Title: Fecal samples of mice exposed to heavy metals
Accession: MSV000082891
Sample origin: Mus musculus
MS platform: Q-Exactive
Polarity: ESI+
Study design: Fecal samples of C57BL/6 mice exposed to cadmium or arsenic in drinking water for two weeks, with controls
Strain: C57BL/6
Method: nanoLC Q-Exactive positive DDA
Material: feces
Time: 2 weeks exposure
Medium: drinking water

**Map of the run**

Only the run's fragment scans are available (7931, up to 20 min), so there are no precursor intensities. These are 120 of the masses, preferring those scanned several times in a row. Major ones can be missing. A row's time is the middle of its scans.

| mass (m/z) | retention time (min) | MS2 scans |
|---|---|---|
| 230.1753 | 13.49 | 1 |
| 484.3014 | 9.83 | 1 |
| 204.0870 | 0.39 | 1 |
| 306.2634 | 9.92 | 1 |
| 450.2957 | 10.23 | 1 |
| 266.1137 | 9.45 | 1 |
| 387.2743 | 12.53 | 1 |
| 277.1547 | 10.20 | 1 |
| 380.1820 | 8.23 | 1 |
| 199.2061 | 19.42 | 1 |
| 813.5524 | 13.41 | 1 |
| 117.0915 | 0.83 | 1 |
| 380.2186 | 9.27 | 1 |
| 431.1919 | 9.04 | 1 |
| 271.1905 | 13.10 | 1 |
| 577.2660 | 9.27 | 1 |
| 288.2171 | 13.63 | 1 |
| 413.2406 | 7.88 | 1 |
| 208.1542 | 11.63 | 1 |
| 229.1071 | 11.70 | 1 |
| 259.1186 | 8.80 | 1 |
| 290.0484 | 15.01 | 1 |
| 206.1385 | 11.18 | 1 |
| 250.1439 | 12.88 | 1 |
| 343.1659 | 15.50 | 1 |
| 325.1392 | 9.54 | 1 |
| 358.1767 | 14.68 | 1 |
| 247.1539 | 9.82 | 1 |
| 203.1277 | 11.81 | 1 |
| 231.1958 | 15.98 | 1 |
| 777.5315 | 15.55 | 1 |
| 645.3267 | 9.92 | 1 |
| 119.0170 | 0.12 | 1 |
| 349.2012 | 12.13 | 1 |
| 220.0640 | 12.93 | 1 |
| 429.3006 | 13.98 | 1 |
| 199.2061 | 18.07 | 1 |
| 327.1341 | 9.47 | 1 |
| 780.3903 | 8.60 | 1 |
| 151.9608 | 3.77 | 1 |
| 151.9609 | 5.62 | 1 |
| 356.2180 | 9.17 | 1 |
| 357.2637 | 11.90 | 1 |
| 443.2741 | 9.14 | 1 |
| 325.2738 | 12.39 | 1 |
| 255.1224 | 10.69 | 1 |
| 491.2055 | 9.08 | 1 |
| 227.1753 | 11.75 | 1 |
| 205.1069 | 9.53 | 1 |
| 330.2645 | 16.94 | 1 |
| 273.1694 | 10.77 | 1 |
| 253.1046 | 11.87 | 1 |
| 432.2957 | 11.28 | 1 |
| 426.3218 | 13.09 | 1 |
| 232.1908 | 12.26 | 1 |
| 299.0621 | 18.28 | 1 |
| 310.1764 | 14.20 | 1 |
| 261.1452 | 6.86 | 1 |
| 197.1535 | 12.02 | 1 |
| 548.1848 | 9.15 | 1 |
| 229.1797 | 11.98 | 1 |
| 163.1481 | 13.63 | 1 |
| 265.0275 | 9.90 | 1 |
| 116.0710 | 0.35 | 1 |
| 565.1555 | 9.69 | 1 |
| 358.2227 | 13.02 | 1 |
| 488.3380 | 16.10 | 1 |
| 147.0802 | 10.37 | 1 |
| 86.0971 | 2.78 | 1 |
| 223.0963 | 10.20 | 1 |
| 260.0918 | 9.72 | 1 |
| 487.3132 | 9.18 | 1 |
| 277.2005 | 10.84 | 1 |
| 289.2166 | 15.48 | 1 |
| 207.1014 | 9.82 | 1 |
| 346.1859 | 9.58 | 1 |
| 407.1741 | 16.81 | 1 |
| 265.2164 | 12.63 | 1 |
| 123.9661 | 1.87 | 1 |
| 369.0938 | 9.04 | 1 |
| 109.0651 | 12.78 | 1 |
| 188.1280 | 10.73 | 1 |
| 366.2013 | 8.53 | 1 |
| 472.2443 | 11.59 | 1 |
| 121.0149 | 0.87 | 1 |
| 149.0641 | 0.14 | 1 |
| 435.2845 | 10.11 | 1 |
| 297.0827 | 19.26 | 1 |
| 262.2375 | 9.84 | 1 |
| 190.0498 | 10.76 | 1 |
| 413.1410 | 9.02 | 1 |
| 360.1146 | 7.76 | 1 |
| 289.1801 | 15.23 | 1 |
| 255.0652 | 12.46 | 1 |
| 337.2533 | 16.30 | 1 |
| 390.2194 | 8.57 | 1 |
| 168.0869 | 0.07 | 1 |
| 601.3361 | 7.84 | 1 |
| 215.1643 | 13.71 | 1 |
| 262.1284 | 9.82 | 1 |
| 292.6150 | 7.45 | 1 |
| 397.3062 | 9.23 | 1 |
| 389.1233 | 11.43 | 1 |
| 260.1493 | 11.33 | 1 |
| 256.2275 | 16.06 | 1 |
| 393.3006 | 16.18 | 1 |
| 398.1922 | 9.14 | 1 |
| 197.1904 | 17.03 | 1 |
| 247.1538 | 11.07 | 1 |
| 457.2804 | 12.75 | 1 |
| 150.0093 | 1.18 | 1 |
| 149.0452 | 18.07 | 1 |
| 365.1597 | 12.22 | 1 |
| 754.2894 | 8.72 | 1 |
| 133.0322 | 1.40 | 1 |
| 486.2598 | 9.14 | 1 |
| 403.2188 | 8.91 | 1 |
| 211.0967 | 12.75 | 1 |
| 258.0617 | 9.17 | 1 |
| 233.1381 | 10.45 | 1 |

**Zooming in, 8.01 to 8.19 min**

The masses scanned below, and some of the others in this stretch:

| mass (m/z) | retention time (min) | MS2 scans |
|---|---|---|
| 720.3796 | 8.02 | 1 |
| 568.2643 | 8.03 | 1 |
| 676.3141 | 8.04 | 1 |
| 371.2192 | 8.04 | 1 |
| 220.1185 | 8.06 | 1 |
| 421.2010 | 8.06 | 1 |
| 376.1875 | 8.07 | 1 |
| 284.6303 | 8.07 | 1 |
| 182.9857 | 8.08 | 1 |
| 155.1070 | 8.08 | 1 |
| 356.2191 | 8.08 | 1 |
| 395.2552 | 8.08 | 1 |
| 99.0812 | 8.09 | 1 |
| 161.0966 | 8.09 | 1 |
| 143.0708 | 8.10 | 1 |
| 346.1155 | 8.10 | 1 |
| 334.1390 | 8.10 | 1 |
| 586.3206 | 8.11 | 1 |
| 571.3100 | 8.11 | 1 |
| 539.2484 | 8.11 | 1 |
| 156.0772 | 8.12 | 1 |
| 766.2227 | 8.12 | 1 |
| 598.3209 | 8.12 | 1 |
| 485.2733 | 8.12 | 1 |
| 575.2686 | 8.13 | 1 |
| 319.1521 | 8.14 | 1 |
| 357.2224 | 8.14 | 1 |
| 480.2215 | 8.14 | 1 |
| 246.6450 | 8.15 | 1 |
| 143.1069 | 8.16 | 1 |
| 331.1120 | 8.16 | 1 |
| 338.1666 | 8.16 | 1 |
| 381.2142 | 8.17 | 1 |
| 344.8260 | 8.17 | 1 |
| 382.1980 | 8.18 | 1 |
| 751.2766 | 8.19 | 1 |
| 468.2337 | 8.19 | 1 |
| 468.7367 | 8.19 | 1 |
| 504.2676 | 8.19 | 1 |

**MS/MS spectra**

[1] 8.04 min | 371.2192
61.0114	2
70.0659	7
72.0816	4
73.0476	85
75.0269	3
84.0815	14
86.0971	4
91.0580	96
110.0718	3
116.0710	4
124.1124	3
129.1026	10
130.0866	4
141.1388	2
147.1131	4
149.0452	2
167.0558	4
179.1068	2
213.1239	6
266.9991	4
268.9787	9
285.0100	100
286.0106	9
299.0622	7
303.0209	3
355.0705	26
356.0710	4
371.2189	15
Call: Reads as siloxane background ion.

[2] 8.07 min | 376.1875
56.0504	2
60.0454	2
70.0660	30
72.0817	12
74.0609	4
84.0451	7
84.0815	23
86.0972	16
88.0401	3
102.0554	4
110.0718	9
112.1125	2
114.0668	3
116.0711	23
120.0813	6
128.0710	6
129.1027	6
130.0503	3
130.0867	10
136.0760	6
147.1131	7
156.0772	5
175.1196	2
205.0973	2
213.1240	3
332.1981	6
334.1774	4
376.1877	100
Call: C19H26N3O5+; most likely C19H25N3O5 as [M+H]+. No structure assigned. This scan alone may not settle the call.
Assigned peaks:
  56.0504: C3H6N+
  60.0454: C2H6NO+
  70.0660: C4H8N+
  72.0817: C4H10N+
  74.0609: C3H8NO+
  84.0451: C4H6NO+
  84.0815: C5H10N+
  86.0972: C5H12N+
  88.0401: C3H6NO2+
  102.0554: C4H8NO2+
  110.0718: C5H8N3+
  112.1125: C7H14N+
  114.0668: C4H8N3O+
  116.0711: C5H10NO2+
  120.0813: C8H10N+
  128.0710: C6H10NO2+
  129.1027: C6H13N2O+
  130.0503: C5H8NO3+
  130.0867: C6H12NO2+
  136.0760: C8H10NO+
  147.1131: C6H15N2O2+
  156.0772: C6H10N3O2+
  205.0973: C11H13N2O2+
  213.1240: C10H17N2O3+
  332.1981: C18H26N3O3+ loss of CO2
  334.1774: C17H24N3O4+ loss of C2H2O
  376.1877: C19H26N3O5+ precursor

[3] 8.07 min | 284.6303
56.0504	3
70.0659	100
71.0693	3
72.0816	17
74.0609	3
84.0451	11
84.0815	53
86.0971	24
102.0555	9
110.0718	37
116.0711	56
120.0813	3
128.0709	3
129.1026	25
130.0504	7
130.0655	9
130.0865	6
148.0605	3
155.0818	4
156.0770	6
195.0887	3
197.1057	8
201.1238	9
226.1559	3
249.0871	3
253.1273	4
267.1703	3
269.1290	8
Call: Small ions: 84.0815 C5H10N+, 84.0451 C4H6NO+, 72.0816 C4H10N+, 70.0659 C4H8N+.

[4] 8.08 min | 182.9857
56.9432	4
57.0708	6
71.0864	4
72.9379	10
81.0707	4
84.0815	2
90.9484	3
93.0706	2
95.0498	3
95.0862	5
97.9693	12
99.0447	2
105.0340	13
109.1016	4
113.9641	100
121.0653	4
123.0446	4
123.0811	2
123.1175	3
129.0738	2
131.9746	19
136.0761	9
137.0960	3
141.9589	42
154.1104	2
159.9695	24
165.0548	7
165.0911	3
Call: Reads as inorganic or metal-containing ion.

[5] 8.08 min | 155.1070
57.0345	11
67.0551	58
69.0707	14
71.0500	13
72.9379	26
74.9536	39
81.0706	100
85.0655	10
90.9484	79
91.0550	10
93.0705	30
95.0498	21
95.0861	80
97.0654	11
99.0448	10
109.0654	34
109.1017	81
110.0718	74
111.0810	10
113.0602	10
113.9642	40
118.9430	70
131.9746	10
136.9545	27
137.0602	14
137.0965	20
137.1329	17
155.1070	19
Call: C9H15O2+; most likely C9H14O2 as [M+H]+. No structure assigned.
Assigned peaks:
  57.0345: C3H5O+ loss of C6H10O
  67.0551: C5H7+ loss of C4H8O2
  69.0707: C5H9+ loss of C4H6O2
  71.0500: C4H7O+ loss of C5H8O
  81.0706: C6H9+ loss of C3H6O2
  85.0655: C5H9O+ loss of C4H6O
  91.0550: C7H7+
  93.0705: C7H9+ loss of C2H6O2
  95.0498: C6H7O+ loss of C3H8O
  95.0861: C7H11+ loss of C2H4O2
  97.0654: C6H9O+ loss of C3H6O
  99.0448: C5H7O2+ loss of C4H8
  109.0654: C7H9O+ loss of C2H6O
  109.1017: C8H13+ loss of CH2O2
  111.0810: C7H11O+ loss of C2H4O
  113.0602: C6H9O2+ loss of C3H6
  137.0965: C9H13O+ loss of H2O
  155.1070: C9H15O2+ precursor

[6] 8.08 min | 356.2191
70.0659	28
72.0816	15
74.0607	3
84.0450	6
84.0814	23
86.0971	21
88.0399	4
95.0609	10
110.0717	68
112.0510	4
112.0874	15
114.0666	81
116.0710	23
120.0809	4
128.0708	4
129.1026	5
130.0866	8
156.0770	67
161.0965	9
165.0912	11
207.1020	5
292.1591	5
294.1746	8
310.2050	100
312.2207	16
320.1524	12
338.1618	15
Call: Small ions: 156.0770 C6H10N3O2+, 116.0710 C5H10NO2+, 95.0609 C5H7N2+, 86.0971 C5H12N+, 84.0814 C5H10N+, 84.0450 C4H6NO+, 72.0816 C4H10N+, 70.0659 C4H8N+.

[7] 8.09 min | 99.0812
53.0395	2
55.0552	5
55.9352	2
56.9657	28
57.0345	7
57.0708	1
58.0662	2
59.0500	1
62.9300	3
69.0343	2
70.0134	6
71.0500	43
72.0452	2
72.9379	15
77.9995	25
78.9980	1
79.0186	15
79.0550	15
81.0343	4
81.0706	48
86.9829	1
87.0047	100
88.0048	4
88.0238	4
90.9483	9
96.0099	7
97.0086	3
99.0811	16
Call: Composition C6H11O+; not identified further. Some main peaks are unassigned, so the spectrum may be mixed.

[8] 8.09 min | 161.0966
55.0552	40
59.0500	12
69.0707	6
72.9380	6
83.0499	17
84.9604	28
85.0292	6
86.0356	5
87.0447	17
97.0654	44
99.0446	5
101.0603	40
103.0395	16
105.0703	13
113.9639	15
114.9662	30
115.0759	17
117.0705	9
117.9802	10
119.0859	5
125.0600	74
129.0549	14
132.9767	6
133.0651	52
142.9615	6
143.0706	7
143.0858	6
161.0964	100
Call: Best ion formula, uncertain: C11H13O+.

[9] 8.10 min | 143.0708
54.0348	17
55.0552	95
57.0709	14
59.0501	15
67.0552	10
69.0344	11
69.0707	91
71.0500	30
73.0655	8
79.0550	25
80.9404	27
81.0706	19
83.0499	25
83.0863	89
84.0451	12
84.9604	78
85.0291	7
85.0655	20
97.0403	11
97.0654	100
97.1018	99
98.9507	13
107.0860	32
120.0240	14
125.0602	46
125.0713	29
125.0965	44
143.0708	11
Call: C7H11O3+; most likely C7H10O3 as [M+H]+. No structure assigned.
Assigned peaks:
  55.0552: C4H7+ loss of C3H4O3
  57.0709: C4H9+ loss of C3H2O3
  59.0501: C3H7O+ loss of C4H4O2
  67.0552: C5H7+ loss of C2H4O3
  69.0344: C4H5O+ loss of C3H6O2
  69.0707: C5H9+ loss of C2H2O3
  71.0500: C4H7O+ loss of C3H4O2
  73.0655: C4H9O+ loss of C3H2O2
  79.0550: C6H7+ loss of CH2O2 + H2O
  81.0706: C6H9+ loss of CH2O3
  83.0499: C5H7O+ loss of C2H4O2
  85.0291: C4H5O2+ loss of C3H6O
  85.0655: C5H9O+ loss of C2H2O2
  97.0654: C6H9O+ loss of CH2O2
  125.0602: C7H9O2+ loss of H2O
  143.0708: C7H11O3+ precursor

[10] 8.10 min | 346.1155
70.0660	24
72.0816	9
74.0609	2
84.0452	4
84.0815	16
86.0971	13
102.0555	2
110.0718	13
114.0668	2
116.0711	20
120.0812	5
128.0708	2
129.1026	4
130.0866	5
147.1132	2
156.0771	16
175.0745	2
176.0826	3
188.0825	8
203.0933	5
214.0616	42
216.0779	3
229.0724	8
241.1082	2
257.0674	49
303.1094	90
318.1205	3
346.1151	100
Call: Tentative formulas, best first: C15H16N5O5+ 0.50. Precursor loses HNCO to 303.1094. Small ions: 156.0771 C6H10N3O2+, 120.0812 C8H10N+, 116.0711 C5H10NO2+, 86.0971 C5H12N+, 84.0815 C5H10N+, 72.0816 C4H10N+, 70.0660 C4H8N+.

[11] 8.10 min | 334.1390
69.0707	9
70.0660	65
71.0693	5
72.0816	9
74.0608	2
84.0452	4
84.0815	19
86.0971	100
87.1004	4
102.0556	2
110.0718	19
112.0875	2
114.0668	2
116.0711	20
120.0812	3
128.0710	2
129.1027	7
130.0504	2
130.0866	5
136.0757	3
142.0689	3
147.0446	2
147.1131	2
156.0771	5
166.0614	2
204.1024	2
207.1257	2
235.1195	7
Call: Small ions: 156.0771 C6H10N3O2+, 116.0711 C5H10NO2+, 86.0971 C5H12N+, 84.0815 C5H10N+, 72.0816 C4H10N+, 70.0660 C4H8N+, 69.0707 C5H9+.

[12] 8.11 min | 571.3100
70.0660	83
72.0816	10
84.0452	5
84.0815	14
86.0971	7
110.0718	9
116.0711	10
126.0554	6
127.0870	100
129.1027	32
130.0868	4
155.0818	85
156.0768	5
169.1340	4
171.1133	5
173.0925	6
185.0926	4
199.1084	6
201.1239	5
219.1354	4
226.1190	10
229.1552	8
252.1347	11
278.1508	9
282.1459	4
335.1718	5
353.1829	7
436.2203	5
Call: C25H43N6O9+; most likely C25H42N6O9 as [M+H]+. No structure assigned.
Possible structures for C25H42N6O9 [M+H]+ (probability):
  CC(C)C(NC(=O)C(NC(=O)C(NC(=O)C1CCCN1C(=O)C1CCCN1C(=O)CN)C(C)O)C(C)O)C(=O)O (in silico), p=0.15
  other, p=0.85
Assigned peaks:
  70.0660: C4H8N+
  72.0816: C4H10N+
  84.0452: C4H6NO+
  84.0815: C5H10N+
  86.0971: C5H12N+
  110.0718: C5H8N3+
  116.0711: C5H10NO2+
  126.0554: C6H8NO2+
  127.0870: C6H11N2O+
  129.1027: C6H13N2O+
  155.0818: C7H11N2O2+
  156.0768: C6H10N3O2+
  169.1340: C9H17N2O+
  171.1133: C8H15N2O2+
  173.0925: C7H13N2O3+
  199.1084: C9H15N2O3+
  201.1239: C9H17N2O3+
  226.1190: C10H16N3O3+
  229.1552: C11H21N2O3+
  252.1347: C12H18N3O3+
  278.1508: C14H20N3O3+
  282.1459: C13H20N3O4+
  436.2203: C20H30N5O6+

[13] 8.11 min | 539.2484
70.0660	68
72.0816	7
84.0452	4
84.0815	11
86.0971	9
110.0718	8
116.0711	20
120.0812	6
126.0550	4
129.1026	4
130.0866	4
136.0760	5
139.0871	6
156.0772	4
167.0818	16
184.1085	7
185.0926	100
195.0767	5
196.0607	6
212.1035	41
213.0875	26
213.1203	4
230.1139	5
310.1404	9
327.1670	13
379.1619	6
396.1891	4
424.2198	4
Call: Small ions: 120.0812 C8H10N+, 116.0711 C5H10NO2+, 86.0971 C5H12N+, 84.0815 C5H10N+, 72.0816 C4H10N+, 70.0660 C4H8N+.

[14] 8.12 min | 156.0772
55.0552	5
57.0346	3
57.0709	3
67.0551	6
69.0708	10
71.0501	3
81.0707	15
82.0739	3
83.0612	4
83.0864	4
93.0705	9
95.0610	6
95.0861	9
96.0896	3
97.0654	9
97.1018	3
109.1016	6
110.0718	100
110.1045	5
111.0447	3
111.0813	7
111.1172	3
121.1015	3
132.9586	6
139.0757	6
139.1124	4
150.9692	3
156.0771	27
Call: [M+H]+ of C6H9N3O2; a weak lead is histidine, NC(Cc1c[nH]cn1)C(=O)O or something close to it.
Possible structures for C6H9N3O2 [M+H]+ (probability):
  histidine, NC(Cc1c[nH]cn1)C(=O)O, p=0.24
  other, p=0.76
Assigned peaks:
  55.0552: C4H7+
  67.0551: C5H7+ loss of CH3N3O2
  69.0708: C5H9+ loss of CHN3O2
  95.0610: C5H7N2+ loss of CH3NO2
  110.0718: C5H8N3+ loss of CH2O2
  156.0771: C6H10N3O2+ precursor

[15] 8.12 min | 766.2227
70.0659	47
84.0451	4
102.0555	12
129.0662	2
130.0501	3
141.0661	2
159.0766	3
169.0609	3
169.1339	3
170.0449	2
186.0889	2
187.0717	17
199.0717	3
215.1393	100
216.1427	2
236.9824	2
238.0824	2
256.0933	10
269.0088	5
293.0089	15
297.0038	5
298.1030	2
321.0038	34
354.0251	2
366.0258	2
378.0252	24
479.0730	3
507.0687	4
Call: Small ions: 102.0555 C4H8NO2+, 70.0659 C4H8N+.

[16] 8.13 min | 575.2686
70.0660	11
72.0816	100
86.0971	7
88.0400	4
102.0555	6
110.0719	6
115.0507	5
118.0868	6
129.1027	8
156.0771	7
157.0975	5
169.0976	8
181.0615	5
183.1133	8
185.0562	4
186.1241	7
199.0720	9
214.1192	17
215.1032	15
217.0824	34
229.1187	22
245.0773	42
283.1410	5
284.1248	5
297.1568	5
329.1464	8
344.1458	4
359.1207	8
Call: Best ion formula, uncertain: C23H39N6O11+.
Assigned peaks:
  70.0660: C4H8N+
  72.0816: C4H10N+
  86.0971: C5H12N+
  88.0400: C3H6NO2+
  102.0555: C4H8NO2+
  110.0719: C5H8N3+
  115.0507: C4H7N2O2+
  118.0868: C5H12NO2+
  129.1027: C6H13N2O+
  156.0771: C6H10N3O2+
  157.0975: C7H13N2O2+
  169.0976: C8H13N2O2+
  181.0615: C8H9N2O3+
  183.1133: C9H15N2O2+
  186.1241: C8H16N3O2+
  199.0720: C8H11N2O4+
  214.1192: C9H16N3O3+
  215.1032: C9H15N2O4+
  217.0824: C8H13N2O5+
  229.1187: C10H17N2O4+
  245.0773: C9H13N2O6+
  284.1248: C12H18N3O5+
  344.1458: C14H22N3O7+
  359.1207: C13H19N4O8+

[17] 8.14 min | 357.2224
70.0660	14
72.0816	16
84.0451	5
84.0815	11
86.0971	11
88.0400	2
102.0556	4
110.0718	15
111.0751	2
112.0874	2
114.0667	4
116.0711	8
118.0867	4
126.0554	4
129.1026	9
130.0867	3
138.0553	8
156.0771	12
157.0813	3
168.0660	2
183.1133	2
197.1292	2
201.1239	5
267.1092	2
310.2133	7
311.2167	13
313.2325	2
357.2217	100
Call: Precursor loses CO2 to 313.2325, CH2O2 to 311.2167. Small ions: 156.0771 C6H10N3O2+, 118.0867 C5H12NO2+, 116.0711 C5H10NO2+, 102.0556 C4H8NO2+, 88.0400 C3H6NO2+, 86.0971 C5H12N+, 84.0815 C5H10N+, 84.0451 C4H6NO+, 72.0816 C4H10N+, 70.0660 C4H8N+.

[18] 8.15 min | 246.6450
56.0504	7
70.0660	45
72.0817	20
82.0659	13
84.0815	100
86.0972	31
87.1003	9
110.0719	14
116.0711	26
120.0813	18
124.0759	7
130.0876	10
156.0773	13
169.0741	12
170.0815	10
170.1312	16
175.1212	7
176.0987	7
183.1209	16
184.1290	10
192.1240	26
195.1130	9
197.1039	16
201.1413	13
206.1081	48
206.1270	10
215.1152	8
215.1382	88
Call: Unassigned.

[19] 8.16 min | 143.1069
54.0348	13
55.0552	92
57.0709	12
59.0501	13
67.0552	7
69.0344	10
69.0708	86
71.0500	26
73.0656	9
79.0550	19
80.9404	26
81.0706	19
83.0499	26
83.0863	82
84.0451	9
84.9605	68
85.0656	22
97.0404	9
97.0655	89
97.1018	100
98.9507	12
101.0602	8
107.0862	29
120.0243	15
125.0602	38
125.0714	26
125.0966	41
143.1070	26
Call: C8H15O2+; most likely C8H14O2 as [M+H]+. No structure assigned.
Assigned peaks:
  55.0552: C4H7+ loss of C4H8O2
  57.0709: C4H9+ loss of C4H6O2
  59.0501: C3H7O+ loss of C5H8O
  67.0552: C5H7+ loss of C3H8O2
  69.0344: C4H5O+ loss of C4H10O
  69.0708: C5H9+ loss of C3H6O2
  71.0500: C4H7O+ loss of C4H8O
  73.0656: C4H9O+ loss of C4H6O
  79.0550: C6H7+
  81.0706: C6H9+ loss of C2H6O2
  83.0499: C5H7O+ loss of C3H8O
  83.0863: C6H11+ loss of C2H4O2
  85.0656: C5H9O+ loss of C3H6O
  97.0655: C6H9O+ loss of C2H6O
  97.1018: C7H13+ loss of CH2O2
  101.0602: C5H9O2+ loss of C3H6
  107.0862: C8H11+ loss of 2 H2O
  125.0966: C8H13O+ loss of H2O
  143.1070: C8H15O2+ precursor

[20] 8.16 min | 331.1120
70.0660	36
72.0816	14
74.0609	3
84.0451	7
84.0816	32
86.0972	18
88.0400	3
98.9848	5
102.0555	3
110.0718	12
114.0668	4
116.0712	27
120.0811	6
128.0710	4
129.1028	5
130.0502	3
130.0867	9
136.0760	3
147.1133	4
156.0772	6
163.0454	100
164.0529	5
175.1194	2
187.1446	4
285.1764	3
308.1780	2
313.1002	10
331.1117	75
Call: Small ions: 156.0772 C6H10N3O2+, 120.0811 C8H10N+, 116.0712 C5H10NO2+, 86.0972 C5H12N+, 84.0816 C5H10N+, 84.0451 C4H6NO+, 72.0816 C4H10N+, 70.0660 C4H8N+.

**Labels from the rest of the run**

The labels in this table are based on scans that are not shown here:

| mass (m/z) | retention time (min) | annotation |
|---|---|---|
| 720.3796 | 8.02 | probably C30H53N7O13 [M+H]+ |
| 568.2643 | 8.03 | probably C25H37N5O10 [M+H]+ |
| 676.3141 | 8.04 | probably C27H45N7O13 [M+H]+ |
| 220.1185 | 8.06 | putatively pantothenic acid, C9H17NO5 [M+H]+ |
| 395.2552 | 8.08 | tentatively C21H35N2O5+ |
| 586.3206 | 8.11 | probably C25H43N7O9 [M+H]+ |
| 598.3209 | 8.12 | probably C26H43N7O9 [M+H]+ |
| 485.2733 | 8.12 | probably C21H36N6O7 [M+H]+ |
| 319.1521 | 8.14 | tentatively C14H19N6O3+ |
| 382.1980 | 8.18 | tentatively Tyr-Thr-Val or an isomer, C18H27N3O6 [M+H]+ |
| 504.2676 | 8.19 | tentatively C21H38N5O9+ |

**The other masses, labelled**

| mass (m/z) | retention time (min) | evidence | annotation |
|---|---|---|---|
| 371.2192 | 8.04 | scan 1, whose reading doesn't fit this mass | unknown |
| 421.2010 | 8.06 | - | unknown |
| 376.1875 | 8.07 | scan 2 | probably C19H25N3O5 [M+H]+ |
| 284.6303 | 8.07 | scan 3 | unknown |
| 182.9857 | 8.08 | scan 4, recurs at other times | probably an inorganic or metal-containing ion (perhaps background, or a peak's tail) |
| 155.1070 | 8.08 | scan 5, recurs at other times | probably C9H14O2 [M+H]+ (perhaps background, or a peak's tail) |
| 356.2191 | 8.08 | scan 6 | unknown |
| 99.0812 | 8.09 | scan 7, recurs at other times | probably C6H11O+ (the spectrum may be mixed) (perhaps background, or a peak's tail) |
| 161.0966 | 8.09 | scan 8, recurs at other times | tentatively C11H13O+ (perhaps background, or a peak's tail) |
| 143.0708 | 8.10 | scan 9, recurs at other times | probably C7H10O3 [M+H]+ (perhaps background, or a peak's tail) |
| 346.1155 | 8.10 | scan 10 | unknown |
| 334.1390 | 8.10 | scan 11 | unknown |
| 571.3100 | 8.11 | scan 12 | probably C25H42N6O9 [M+H]+ |
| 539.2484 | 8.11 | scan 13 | unknown |
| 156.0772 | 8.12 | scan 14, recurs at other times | tentatively histidine or an isomer, C6H9N3O2 [M+H]+ (perhaps background, or a peak's tail) |
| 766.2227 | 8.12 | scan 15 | unknown |
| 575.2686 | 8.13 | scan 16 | tentatively C23H39N6O11+ |
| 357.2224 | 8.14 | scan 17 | unknown |
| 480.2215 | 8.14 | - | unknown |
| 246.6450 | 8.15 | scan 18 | unknown |
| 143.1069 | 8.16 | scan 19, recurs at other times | probably C8H14O2 [M+H]+ (perhaps background, or a peak's tail) |
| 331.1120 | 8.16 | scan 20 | unknown |
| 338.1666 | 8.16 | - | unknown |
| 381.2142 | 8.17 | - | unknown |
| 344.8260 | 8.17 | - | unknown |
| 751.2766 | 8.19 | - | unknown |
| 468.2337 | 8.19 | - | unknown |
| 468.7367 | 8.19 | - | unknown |